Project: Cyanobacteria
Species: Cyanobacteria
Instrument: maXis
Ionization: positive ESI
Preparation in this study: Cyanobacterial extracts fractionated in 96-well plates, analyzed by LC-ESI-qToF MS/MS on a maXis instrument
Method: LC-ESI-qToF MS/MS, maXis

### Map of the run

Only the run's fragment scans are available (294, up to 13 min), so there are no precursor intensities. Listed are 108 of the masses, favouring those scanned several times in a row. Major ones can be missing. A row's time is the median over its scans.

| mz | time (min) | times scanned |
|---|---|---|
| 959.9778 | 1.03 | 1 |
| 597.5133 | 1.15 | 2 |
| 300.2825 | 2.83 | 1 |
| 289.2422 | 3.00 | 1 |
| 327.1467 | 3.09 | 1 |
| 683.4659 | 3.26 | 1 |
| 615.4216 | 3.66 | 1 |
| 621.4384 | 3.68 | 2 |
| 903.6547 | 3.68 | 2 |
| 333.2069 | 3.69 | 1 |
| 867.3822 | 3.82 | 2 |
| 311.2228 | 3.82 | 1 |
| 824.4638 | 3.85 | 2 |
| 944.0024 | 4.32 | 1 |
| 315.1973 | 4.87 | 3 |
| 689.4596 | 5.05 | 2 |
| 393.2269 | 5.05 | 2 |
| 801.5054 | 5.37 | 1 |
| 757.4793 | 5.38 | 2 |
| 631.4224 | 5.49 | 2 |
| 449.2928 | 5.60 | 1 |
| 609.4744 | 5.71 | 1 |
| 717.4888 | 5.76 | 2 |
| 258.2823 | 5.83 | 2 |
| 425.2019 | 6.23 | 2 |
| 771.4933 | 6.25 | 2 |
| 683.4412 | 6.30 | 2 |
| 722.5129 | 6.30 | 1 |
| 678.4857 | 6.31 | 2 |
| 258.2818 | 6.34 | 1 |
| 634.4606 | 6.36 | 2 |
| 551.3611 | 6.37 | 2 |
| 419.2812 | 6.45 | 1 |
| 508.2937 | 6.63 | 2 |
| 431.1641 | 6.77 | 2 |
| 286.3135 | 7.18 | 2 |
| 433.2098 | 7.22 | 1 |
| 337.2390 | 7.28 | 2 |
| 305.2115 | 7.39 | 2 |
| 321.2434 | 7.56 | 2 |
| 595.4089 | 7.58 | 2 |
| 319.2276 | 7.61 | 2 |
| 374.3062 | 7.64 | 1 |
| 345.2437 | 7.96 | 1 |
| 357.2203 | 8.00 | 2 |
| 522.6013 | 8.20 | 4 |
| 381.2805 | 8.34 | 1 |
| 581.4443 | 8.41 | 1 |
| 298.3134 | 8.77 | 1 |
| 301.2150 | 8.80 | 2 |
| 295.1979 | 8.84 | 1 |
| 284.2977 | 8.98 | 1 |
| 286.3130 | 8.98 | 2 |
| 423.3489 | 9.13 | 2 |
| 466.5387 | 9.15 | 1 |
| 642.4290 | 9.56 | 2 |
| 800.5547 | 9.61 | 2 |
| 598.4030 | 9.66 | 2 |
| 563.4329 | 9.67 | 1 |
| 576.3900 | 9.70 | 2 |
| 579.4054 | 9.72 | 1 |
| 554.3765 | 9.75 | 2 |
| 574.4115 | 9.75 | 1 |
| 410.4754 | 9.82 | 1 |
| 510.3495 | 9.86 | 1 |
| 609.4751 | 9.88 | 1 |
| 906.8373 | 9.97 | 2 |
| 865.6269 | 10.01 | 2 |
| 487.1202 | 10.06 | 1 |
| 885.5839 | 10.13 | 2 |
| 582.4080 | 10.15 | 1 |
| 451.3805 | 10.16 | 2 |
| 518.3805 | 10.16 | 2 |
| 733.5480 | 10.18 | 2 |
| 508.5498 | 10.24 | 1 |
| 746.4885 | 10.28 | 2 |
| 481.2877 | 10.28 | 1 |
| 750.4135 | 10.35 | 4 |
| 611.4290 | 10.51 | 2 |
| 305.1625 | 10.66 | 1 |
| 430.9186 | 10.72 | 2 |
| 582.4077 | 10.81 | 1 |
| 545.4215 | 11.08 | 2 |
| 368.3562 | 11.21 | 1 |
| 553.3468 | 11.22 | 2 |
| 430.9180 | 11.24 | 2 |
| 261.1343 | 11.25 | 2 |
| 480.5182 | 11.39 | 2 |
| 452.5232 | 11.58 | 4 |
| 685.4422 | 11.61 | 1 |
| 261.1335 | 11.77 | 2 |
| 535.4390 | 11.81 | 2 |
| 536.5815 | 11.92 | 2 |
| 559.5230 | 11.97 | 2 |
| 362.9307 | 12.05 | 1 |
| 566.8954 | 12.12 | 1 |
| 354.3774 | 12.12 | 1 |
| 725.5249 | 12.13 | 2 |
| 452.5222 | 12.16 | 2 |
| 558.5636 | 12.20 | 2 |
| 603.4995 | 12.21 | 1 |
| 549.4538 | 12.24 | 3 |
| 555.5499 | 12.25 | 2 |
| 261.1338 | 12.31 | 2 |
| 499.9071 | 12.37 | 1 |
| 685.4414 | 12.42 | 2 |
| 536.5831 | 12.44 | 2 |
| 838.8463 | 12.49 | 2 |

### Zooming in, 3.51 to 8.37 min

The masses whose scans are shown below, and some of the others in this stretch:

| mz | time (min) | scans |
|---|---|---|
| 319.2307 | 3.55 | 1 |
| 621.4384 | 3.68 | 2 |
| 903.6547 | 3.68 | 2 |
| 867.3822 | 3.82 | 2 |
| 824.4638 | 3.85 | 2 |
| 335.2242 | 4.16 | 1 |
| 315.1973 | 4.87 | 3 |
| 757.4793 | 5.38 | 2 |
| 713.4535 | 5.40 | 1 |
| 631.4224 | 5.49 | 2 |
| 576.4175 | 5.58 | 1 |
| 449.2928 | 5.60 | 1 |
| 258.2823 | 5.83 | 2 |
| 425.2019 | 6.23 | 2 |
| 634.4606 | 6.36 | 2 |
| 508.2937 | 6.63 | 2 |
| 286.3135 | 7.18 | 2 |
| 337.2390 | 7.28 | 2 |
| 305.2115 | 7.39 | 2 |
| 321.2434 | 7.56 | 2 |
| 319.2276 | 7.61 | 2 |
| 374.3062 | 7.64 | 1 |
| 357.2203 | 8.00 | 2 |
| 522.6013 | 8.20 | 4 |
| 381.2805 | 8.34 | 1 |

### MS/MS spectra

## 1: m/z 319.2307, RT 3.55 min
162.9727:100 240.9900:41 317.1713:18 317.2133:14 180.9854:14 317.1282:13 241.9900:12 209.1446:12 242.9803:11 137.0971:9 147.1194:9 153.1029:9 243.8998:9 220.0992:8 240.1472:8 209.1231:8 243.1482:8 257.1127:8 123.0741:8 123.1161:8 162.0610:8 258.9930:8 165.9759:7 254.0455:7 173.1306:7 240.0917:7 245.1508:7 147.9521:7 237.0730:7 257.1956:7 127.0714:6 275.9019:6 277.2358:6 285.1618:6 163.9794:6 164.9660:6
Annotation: Ion formula probably C20H31O3+. A better scan would help confirm this. Much of the strong signal is not assigned to this ion.

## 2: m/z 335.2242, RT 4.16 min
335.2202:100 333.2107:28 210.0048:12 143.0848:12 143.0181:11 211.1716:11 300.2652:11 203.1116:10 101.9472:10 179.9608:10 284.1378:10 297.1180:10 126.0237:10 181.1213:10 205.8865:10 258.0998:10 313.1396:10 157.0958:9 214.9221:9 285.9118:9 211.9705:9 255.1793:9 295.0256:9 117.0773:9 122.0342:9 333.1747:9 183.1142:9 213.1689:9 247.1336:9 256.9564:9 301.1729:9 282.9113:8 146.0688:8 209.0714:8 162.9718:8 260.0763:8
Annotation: Ion formula probably C20H31O4+. A better scan would help confirm this.

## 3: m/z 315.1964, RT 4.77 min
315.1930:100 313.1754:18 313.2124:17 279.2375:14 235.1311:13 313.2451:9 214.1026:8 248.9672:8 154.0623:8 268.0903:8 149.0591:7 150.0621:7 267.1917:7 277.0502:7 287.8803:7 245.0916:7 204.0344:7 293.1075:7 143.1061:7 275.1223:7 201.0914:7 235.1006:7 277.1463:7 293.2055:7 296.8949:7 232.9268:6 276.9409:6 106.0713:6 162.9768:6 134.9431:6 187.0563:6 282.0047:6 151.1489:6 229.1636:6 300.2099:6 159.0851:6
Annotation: Ion formula probably C20H27O3+.

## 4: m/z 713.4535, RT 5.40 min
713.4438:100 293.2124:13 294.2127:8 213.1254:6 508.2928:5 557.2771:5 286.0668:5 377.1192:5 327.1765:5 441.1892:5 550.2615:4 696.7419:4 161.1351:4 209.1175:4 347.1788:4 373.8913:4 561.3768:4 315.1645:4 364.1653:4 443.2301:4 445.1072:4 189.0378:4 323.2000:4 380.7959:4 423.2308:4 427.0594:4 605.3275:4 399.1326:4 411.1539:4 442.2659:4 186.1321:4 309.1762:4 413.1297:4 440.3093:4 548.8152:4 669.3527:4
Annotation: Ion formula probably C36H66NaO12+. Another ion of the same compound would help confirm this.
Peak formulas, by exact mass:
m/z 713.4438 C36H66NaO12+ (precursor)
m/z 441.1892 C16H34NaO12+
m/z 423.2308 C21H36NaO7+
m/z 411.1539 C16H27O12+
m/z 315.1645 C12H27O9+
m/z 293.2124 C18H29O3+
m/z 209.1175 C12H17O3+

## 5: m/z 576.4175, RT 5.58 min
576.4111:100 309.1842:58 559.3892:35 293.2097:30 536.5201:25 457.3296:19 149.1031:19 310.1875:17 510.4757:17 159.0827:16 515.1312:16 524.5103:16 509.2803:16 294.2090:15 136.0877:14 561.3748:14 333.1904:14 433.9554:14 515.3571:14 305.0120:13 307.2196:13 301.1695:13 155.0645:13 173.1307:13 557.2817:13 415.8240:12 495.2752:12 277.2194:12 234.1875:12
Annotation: Ion formula probably C30H58NO9+. A better scan would help confirm this.
Peak formulas, by exact mass:
m/z 576.4111 C30H58NO9+ (precursor)
m/z 559.3892 C30H55O9+ (NH3 lost)
m/z 515.3571 C28H51O8+ (C2H7NO lost)
m/z 457.3296 C29H45O4+
m/z 333.1904 C16H29O7+
m/z 309.1842 C21H25O2+
m/z 294.2090 C17H28NO3+
m/z 293.2097 C18H29O3+
m/z 234.1875 C15H24NO+
m/z 173.1307 C13H17+

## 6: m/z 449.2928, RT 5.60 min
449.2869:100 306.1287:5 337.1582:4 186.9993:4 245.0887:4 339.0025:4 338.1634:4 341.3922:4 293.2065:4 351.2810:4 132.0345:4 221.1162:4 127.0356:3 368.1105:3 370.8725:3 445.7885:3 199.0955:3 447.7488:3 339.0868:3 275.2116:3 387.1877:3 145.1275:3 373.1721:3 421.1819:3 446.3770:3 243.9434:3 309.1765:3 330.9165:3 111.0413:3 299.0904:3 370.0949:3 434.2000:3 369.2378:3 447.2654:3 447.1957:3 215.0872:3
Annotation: Ion formula probably C24H42NaO6+. Another ion of the same compound would help confirm this.

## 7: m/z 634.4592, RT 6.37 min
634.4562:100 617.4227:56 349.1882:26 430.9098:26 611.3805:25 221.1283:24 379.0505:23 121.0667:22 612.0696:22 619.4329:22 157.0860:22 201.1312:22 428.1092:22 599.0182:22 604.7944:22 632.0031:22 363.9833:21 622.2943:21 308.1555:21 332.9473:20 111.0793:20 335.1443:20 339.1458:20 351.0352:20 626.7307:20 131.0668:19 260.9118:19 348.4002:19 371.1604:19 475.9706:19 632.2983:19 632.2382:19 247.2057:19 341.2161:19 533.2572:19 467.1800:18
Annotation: Ion formula probably C33H64NO10+. A better scan would help confirm this. Much of the strong signal is not assigned to this ion.

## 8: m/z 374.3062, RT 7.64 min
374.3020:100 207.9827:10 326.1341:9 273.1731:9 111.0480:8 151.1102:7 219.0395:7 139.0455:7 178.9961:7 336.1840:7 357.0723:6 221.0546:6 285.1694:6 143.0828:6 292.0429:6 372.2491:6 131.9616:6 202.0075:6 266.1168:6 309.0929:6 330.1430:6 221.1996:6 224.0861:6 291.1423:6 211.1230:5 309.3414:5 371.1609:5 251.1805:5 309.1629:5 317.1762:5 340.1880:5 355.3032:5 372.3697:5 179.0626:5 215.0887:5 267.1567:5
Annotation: Ion formula probably C24H40NO2+. A better scan would help confirm this.

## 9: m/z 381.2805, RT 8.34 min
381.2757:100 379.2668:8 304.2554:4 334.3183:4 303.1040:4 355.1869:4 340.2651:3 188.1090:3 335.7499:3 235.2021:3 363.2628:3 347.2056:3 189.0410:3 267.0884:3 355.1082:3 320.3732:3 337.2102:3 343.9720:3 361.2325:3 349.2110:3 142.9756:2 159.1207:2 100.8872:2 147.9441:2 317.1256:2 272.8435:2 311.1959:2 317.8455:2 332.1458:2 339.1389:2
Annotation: Ion formula probably C24H38NaO2+. Another ion of the same compound would help confirm this.

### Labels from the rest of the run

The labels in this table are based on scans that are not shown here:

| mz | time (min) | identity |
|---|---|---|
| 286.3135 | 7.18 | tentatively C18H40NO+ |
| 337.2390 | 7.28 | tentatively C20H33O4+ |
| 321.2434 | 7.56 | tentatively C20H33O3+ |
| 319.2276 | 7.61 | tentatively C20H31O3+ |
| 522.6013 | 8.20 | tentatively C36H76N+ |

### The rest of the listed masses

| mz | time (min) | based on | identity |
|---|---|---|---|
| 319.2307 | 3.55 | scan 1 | tentatively C20H31O3+ (the spectrum may be mixed) |
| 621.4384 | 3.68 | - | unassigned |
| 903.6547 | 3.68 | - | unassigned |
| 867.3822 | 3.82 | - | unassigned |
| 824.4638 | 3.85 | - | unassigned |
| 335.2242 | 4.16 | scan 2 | tentatively C20H31O4+ |
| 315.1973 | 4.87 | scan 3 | tentatively C20H27O3+ |
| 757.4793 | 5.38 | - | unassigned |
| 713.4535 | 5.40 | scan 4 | tentatively C36H66NaO12+ |
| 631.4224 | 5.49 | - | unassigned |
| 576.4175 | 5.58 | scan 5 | tentatively C30H58NO9+ |
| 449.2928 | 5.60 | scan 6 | tentatively C24H42NaO6+ |
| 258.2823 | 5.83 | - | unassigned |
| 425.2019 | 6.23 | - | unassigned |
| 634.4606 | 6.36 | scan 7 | tentatively C33H64NO10+ (the spectrum may be mixed) |
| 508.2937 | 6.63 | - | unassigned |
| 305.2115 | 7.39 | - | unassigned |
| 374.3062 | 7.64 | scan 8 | tentatively C24H40NO2+ |
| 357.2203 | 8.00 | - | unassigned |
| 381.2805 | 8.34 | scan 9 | tentatively C24H38NaO2+ |